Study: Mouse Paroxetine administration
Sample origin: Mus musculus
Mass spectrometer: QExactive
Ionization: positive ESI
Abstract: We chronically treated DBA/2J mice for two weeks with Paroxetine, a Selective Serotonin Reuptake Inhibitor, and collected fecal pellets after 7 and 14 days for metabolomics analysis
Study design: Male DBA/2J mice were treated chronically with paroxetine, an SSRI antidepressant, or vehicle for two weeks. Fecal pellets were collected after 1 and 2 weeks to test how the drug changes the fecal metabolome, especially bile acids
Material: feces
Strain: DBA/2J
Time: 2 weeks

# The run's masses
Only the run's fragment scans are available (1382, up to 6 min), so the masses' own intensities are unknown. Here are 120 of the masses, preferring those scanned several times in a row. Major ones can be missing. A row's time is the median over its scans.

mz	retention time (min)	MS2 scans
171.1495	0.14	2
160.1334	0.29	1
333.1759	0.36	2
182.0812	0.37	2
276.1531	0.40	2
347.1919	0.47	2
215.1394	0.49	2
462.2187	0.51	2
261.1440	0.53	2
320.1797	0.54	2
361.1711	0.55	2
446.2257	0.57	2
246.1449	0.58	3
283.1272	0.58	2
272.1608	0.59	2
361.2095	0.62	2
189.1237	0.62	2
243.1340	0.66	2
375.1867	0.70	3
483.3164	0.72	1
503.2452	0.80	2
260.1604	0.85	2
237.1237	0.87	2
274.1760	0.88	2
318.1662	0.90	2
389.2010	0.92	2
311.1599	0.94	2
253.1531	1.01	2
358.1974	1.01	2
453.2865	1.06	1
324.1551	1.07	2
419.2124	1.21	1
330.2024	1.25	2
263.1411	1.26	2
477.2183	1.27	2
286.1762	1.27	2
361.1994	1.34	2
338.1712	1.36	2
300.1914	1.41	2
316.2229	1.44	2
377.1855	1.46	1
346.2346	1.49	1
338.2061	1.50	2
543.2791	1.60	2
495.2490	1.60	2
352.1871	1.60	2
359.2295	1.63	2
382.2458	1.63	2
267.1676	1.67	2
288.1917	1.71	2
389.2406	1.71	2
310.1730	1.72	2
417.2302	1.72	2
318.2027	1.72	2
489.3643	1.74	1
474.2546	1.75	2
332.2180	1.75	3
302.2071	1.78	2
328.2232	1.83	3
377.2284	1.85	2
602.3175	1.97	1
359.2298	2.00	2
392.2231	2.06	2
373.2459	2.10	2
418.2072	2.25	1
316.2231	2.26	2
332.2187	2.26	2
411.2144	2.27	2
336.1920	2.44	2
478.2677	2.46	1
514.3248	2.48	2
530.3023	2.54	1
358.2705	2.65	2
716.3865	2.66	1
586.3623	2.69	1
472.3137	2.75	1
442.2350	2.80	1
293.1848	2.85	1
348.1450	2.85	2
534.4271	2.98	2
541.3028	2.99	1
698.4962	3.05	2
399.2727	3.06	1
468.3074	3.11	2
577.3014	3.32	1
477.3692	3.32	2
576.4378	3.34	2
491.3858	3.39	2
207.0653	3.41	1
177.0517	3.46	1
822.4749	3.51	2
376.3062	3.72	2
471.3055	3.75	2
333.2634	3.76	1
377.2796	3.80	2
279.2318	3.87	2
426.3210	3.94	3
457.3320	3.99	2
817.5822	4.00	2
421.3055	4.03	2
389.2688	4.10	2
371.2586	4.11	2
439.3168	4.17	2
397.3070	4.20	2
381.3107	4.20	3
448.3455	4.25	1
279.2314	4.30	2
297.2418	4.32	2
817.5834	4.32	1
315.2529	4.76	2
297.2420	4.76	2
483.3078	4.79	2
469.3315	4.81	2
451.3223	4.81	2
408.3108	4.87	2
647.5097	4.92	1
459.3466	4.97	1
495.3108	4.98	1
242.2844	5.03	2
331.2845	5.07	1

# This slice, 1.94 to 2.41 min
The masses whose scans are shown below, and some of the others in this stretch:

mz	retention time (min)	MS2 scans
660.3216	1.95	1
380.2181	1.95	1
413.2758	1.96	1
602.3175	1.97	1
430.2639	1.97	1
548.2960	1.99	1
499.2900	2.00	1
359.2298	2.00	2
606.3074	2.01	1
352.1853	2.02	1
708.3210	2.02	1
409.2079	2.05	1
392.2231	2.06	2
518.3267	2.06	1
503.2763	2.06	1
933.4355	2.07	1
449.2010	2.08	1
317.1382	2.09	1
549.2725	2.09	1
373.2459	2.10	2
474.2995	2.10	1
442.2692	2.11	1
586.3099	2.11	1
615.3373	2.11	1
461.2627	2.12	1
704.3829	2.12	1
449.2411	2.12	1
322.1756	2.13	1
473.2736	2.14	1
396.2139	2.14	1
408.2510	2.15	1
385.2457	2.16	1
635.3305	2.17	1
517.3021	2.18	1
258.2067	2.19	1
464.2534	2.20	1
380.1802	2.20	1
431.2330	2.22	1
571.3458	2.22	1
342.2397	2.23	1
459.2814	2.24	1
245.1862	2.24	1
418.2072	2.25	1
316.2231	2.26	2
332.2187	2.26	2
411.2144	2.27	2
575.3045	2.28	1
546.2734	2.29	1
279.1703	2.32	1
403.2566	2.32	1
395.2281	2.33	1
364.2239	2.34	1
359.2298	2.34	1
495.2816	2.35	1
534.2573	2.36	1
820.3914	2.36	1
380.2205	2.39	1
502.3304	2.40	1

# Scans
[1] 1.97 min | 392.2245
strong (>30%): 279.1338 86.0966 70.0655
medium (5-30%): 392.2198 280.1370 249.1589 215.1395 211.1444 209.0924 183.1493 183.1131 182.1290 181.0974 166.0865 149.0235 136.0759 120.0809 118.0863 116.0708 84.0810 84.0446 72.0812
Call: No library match. No formula scored well. Fragments with one fitting formula: 136.0759 C8H10NO+, 116.0708 C5H10NO2+, 86.0966 C5H12N+, 72.0812 C4H10N+, 70.0655 C4H8N+.

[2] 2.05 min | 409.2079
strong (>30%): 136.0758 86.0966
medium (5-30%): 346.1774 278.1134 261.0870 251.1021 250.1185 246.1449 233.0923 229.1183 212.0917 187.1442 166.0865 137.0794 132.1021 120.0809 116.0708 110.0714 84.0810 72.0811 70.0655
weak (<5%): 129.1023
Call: Fragment formulas: 136.0758 C8H10NO+, 86.0966 C5H12N+. Tentatively Tyr-Leu-Asn, CC(C)CC(NC(=O)C(N)Cc1ccc(O)cc1)C(=O)NC(CC(N)=O)C(=O)O or a related isomer (C19H28N4O6, [M+H]+). (p = 0.52)

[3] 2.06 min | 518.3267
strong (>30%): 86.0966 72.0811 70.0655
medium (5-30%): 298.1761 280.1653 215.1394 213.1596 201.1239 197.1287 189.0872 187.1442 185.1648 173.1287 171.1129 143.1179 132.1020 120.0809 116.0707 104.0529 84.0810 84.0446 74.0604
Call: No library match. No formula scored well. Fragments with one fitting formula: 143.1179 C7H15N2O+, 86.0966 C5H12N+, 74.0604 C3H8NO+, 72.0811 C4H10N+, 70.0655 C4H8N+.

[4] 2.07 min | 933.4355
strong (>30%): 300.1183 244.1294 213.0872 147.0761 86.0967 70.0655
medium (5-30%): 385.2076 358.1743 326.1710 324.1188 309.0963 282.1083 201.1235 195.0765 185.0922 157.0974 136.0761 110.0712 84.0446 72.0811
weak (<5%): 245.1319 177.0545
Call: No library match. No formula scored well. Fragments with one fitting formula: 157.0974 C7H13N2O2+, 147.0761 C5H11N2O3+, 136.0761 C8H10NO+, 86.0967 C5H12N+, 70.0655 C4H8N+.

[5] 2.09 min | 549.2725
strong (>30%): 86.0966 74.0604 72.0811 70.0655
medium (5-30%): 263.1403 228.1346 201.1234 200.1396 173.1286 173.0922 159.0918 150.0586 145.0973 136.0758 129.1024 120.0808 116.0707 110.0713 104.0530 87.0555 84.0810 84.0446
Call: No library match. No formula scored well. Fragments with one fitting formula: 173.0922 C7H13N2O3+, 86.0966 C5H12N+, 74.0604 C3H8NO+, 72.0811 C4H10N+, 70.0655 C4H8N+.

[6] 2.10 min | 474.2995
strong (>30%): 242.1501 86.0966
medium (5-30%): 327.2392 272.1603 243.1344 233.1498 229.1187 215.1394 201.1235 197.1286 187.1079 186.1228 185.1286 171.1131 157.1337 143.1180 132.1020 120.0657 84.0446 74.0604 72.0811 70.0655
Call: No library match. No formula scored well. Fragments with one fitting formula: 157.1337 C8H17N2O+, 143.1180 C7H15N2O+, 86.0966 C5H12N+, 72.0811 C4H10N+, 70.0655 C4H8N+.

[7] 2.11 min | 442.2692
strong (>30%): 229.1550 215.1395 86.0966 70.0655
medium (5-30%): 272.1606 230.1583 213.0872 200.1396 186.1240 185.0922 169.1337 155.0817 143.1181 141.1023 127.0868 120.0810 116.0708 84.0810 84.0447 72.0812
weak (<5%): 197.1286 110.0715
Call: Fragments: 229.1550 C11H21N2O3+, 215.1395 C10H19N2O3+, 86.0966 C5H12N+, 70.0655 C4H8N+. C20H36N5O6+; most likely C20H35N5O6 as [M+H]+. No structure assigned. (p = 0.96).
Candidates for C20H35N5O6 [M+H]+, with the chance of each:
CCC(C)C(NC(=O)C1CCCN1C(=O)C(NC(=O)C(N)CC(N)=O)C(C)C)C(=O)O (in silico) (0.10)
CC(C)CC(NC(=O)C1CCCN1C(=O)C(NC(=O)C(N)CC(N)=O)C(C)C)C(=O)O (in silico) (0.05)
something else (0.85)

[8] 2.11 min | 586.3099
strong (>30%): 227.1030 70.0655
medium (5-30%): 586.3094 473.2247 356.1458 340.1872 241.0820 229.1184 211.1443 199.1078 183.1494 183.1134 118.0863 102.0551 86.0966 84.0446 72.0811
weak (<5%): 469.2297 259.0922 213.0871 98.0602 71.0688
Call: Assigned ions: 227.1030 C10H15N2O4+, 211.1443 C11H19N2O2+, 199.1078 C9H15N2O3+, 183.1494 C10H19N2O+, 86.0966 C5H12N+, 70.0655 C4H8N+. C26H44N5O10+; most likely C26H43N5O10 as [M+H]+. No structure assigned. (p = 0.99). Likely class: Polypeptides.
Candidates for C26H43N5O10 [M+H]+, with the chance of each:
CC(C)CC(N)C(=O)N1CCCC1C(=O)NC(CCC(=O)O)C(=O)NC(CCC(=O)O)C(=O)NC(C(=O)O)C(C)C (0.07)
CCC(C)C(N)C(=O)N1CCCC1C(=O)NC(CCC(=O)O)C(=O)NC(CCC(=O)O)C(=O)NC(C(=O)O)C(C)C (in silico) (0.03)
something else (0.90)

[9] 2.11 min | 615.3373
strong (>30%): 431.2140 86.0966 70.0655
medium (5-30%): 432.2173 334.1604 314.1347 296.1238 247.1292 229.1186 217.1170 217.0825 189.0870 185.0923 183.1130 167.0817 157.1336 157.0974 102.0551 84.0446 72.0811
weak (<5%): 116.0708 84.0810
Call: Fragments: 431.2140 C18H31N4O8+, 229.1186 C10H17N2O4+, 86.0966 C5H12N+, 70.0655 C4H8N+. C27H47N6O10+; most likely C27H46N6O10 as [M+H]+. No structure assigned. (p = 0.92) Likely class: Polypeptides.

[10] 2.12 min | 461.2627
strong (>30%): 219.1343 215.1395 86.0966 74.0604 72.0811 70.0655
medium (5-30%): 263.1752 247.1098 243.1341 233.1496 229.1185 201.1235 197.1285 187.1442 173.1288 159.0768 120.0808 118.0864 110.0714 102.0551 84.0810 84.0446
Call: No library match. No formula scored well. Fragments with one fitting formula: 173.1288 C8H17N2O2+, 86.0966 C5H12N+, 74.0604 C3H8NO+, 72.0811 C4H10N+, 70.0655 C4H8N+.

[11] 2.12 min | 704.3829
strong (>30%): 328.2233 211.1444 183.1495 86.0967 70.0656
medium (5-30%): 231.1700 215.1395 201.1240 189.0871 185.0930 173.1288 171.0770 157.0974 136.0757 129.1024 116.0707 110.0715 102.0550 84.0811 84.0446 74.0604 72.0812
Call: Assigned ions: 183.1495 C10H19N2O+, 86.0967 C5H12N+, 70.0656 C4H8N+. Ion formula probably C30H54N7O12+. (p = 0.68)

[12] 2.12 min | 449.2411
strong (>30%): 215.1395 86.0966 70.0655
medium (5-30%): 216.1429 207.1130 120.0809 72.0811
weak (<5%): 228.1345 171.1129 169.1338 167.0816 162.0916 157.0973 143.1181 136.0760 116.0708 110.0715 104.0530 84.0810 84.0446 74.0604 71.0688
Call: Assigned product ions: 215.1395 C10H19N2O3+, 86.0966 C5H12N+, 70.0655 C4H8N+. C22H33N4O6+; most likely C22H32N4O6 as [M+H]+. No structure assigned. (p = 1.00). Likely class: Polypeptides.
Candidates for C22H32N4O6 [M+H]+, with the chance of each:
CC(C)C(NC(=O)C1CCCN1C(=O)C(CO)NC(=O)C(N)Cc1ccccc1)C(=O)O (in silico) (0.17)
CC(C)C(NC(=O)C1CCCN1C(=O)C(Cc1ccccc1)NC(=O)C(N)CO)C(=O)O (in silico) (0.03)
something else (0.80)

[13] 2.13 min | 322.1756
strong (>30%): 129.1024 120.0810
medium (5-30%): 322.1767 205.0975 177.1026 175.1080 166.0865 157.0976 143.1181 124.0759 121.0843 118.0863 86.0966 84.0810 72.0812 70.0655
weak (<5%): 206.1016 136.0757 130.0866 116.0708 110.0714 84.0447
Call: Peaks explained: 129.1024 C6H13N2O+, 86.0966 C5H12N+, 72.0812 C4H10N+. C16H24N3O4+; most likely C16H23N3O4 as [M+H]+. No structure assigned. (p = 0.98)

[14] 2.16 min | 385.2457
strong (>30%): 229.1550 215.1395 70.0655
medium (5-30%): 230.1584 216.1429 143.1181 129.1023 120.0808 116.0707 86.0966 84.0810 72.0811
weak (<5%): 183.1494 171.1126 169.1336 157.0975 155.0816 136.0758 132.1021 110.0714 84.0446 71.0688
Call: Fragment formulas: 229.1550 C11H21N2O3+, 70.0655 C4H8N+. C18H33N4O5+; most likely C18H32N4O5 as [M+H]+. No structure assigned. (p = 0.99).
Candidates for C18H32N4O5 [M+H]+, with the chance of each:
CC(C)CC(NC(=O)C1CCCN1C(=O)CNC(=O)C(N)C(C)C)C(=O)O (in silico) (0.04)
CCC(C)C(NC(=O)C1CCCN1C(=O)CNC(=O)C(N)C(C)C)C(=O)O (in silico) (0.04)
CCC(C)C(NC(=O)C1CCCN1C(=O)C(NC(=O)CN)C(C)C)C(=O)O (in silico) (0.03)
something else (0.89)

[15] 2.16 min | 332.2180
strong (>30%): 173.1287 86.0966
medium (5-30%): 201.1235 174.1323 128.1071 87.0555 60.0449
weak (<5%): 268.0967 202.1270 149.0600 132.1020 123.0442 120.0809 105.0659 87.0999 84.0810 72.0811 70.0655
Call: Fragments: 201.1235 C9H17N2O3+, 173.1287 C8H17N2O2+, 128.1071 C7H14NO+, 87.0555 C3H7N2O+, 86.0966 C5H12N+, 60.0449 C2H6NO+. C15H30N3O5+; most likely C15H29N3O5 as [M+H]+. No structure assigned. (p = 0.99).
Candidates for C15H29N3O5 [M+H]+, with the chance of each:
Ser-Ile-Ile, CCC(C)C(NC(=O)C(NC(=O)C(N)CO)C(C)CC)C(=O)O (0.16)
Ser-Ile-Leu, CCC(C)C(NC(=O)C(N)CO)C(=O)NC(CC(C)C)C(=O)O (0.10)
Ser-Leu-Leu, CC(C)CC(NC(=O)C(CC(C)C)NC(=O)C(N)CO)C(=O)O (0.04)
Ser-Leu-Ile, CCC(C)C(NC(=O)C(CC(C)C)NC(=O)C(N)CO)C(=O)O (0.04)
something else (0.66)

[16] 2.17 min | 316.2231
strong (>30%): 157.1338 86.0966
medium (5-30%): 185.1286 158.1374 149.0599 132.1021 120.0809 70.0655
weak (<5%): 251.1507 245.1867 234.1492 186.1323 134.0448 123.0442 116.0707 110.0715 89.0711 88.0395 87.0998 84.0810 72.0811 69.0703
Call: Peaks explained: 185.1286 C9H17N2O2+, 157.1338 C8H17N2O+, 149.0599 C9H9O2+, 132.1021 C6H14NO2+, 86.0966 C5H12N+, 70.0655 C4H8N+. C15H30N3O4+; most likely C15H29N3O4 as [M+H]+. No structure assigned. (p = 1.00).
Candidates for C15H29N3O4 [M+H]+, with the chance of each:
Ala-Ile-Ile, CCC(C)C(NC(=O)C(NC(=O)C(C)N)C(C)CC)C(=O)O (0.08)
Ala-Ile-Leu, CCC(C)C(NC(=O)C(C)N)C(=O)NC(CC(C)C)C(=O)O (0.06)
Ala-Leu-Ile, CCC(C)C(NC(=O)C(CC(C)C)NC(=O)C(C)N)C(=O)O (0.05)
Ala-Leu-Leu, CC(C)CC(NC(=O)C(CC(C)C)NC(=O)C(C)N)C(=O)O (0.03)
something else (0.78)

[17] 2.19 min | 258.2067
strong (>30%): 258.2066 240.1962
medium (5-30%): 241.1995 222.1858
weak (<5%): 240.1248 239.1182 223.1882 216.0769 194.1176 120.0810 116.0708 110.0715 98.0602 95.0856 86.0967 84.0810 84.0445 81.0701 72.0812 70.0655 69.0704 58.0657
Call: Peaks explained: 240.1962 C14H26NO2+, 222.1858 C14H24NO+, 86.0967 C5H12N+, 84.0810 C5H10N+, 72.0812 C4H10N+, 70.0655 C4H8N+. C14H28NO3+; most likely C14H27NO3 as [M+H]+. No structure assigned. (p = 0.91).
Candidates for C14H27NO3 [M+H]+, with the chance of each:
CC1NC(CCCCCCCC(=O)O)CCC1O (0.21)
something else (0.79)

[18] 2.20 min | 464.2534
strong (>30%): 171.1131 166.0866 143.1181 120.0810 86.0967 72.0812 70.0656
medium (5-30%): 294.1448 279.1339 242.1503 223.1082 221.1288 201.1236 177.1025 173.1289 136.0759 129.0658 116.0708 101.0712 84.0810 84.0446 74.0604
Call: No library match. No formula scored well. Fragments with one fitting formula: 171.1131 C8H15N2O2+, 143.1181 C7H15N2O+, 86.0967 C5H12N+, 72.0812 C4H10N+, 70.0656 C4H8N+.

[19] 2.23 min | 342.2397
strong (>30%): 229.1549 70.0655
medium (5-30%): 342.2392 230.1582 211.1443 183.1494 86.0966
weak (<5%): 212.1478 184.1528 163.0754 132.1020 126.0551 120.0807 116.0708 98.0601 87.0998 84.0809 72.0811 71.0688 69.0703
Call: Diagnostic: 86.0966 leucine/isoleucine immonium, 70.0655 pyrrolinium (proline/pyrrolidine immonium). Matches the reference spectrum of diprotin A. Formula C17H31N3O4, ion [M+H]+, structure CC(CC)C(N)C(=O)N1CCCC1C(=O)NC(C(=O)O)C(C)CC. A positional isomer or stereoisomer could give the same spectrum. (Organic acids and derivatives / Carboxylic acids and derivatives)

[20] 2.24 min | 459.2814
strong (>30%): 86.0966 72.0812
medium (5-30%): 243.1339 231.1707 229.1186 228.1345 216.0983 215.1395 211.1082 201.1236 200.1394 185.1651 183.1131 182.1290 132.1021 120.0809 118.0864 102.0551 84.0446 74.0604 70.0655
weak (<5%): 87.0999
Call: C21H39N4O7+; most likely C21H38N4O7 as [M+H]+. No structure assigned. (p = 0.97). Likely class: Polypeptides.
Candidates for C21H38N4O7 [M+H]+, with the chance of each:
CC(C)CC(NC(=O)C(NC(=O)C(N)CCC(=O)O)C(C)C)C(=O)NC(C(=O)O)C(C)C (in silico) (0.16)
something else (0.84)

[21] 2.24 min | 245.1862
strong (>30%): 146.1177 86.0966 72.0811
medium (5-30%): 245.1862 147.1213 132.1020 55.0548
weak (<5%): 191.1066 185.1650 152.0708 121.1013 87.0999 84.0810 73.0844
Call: Composition C12H25N2O3+; not identified further. (p = 1.00) Likely class: Carboxylic acids and derivatives.

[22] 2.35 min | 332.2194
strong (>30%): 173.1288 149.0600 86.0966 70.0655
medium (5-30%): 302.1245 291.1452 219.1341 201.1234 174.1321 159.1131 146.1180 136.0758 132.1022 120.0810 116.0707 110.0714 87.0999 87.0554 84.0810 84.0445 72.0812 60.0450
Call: Fragment formulas: 173.1288 C8H17N2O2+, 149.0600 C9H9O2+, 86.0966 C5H12N+, 70.0655 C4H8N+. C15H30N3O5+; most likely C15H29N3O5 as [M+H]+. No structure assigned. (p = 0.95). Likely class: Carboxylic acids and derivatives.
Candidates for C15H29N3O5 [M+H]+, with the chance of each:
Ser-Ile-Ile, CCC(C)C(NC(=O)C(NC(=O)C(N)CO)C(C)CC)C(=O)O (0.06)
Ser-Leu-Leu, CC(C)CC(NC(=O)C(CC(C)C)NC(=O)C(N)CO)C(=O)O (0.05)
Ser-Leu-Ile, CCC(C)C(NC(=O)C(CC(C)C)NC(=O)C(N)CO)C(=O)O (0.04)
something else (0.85)

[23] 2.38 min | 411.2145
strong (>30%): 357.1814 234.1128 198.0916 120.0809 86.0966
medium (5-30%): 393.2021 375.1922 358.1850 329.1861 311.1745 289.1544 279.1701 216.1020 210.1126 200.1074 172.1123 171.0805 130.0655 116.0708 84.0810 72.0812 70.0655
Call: Fragments: 357.1814 C20H25N2O4+, 234.1128 C13H16NO3+, 198.0916 C13H12NO+, 86.0966 C5H12N+, 72.0812 C4H10N+, 70.0655 C4H8N+. C20H31N2O7+; most likely C20H30N2O7 as [M+H]+. No structure assigned. (p = 0.80)

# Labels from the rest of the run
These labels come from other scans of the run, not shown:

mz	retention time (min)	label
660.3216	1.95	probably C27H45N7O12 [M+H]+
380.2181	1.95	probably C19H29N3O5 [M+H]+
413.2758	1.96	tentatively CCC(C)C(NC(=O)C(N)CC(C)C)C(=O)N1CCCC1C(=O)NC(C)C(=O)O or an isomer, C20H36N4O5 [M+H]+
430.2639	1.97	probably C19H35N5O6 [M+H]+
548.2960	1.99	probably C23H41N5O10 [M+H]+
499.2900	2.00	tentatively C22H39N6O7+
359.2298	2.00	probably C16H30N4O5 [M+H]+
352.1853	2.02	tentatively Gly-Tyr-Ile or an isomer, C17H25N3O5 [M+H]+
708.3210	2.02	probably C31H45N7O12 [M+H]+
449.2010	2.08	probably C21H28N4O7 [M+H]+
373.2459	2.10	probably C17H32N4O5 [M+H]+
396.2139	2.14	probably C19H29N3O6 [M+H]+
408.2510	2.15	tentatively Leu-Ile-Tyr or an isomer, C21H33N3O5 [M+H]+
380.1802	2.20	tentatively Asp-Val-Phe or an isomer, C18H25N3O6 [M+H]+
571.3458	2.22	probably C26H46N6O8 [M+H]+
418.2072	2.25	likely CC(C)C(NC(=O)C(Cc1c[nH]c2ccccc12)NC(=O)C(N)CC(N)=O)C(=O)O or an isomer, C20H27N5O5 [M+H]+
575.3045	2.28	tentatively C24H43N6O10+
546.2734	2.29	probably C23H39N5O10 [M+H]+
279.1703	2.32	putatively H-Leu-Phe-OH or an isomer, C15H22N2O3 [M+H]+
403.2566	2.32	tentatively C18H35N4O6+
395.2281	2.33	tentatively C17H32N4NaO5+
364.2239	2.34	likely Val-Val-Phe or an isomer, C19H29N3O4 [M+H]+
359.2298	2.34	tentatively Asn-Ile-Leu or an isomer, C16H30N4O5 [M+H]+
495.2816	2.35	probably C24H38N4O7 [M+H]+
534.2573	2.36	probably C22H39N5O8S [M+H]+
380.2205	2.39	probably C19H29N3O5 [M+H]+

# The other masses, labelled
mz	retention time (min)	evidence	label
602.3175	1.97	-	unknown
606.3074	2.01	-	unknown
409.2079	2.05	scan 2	tentatively Tyr-Leu-Asn or an isomer, C19H28N4O6 [M+H]+
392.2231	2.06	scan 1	unknown
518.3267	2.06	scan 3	unknown
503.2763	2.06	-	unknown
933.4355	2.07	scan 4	unknown
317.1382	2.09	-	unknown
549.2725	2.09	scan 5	unknown
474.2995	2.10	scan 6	unknown
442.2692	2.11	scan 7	probably C20H35N5O6 [M+H]+
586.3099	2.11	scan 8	probably C26H43N5O10 [M+H]+
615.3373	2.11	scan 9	probably C27H46N6O10 [M+H]+
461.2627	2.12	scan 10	unknown
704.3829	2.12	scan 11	tentatively C30H54N7O12+
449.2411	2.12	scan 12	probably C22H32N4O6 [M+H]+
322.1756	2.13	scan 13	probably C16H23N3O4 [M+H]+
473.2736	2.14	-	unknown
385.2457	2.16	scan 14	probably C18H32N4O5 [M+H]+
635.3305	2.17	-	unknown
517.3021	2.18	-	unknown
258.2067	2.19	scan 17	probably C14H27NO3 [M+H]+
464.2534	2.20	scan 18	unknown
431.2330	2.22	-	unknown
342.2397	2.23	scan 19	putatively diprotin A or an isomer, C17H31N3O4 [M+H]+
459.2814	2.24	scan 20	probably C21H38N4O7 [M+H]+
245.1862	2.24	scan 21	C12H25N2O3+
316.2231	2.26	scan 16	probably C15H29N3O4 [M+H]+
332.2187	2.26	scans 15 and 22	probably C15H29N3O5 [M+H]+
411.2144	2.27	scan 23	probably C20H30N2O7 [M+H]+
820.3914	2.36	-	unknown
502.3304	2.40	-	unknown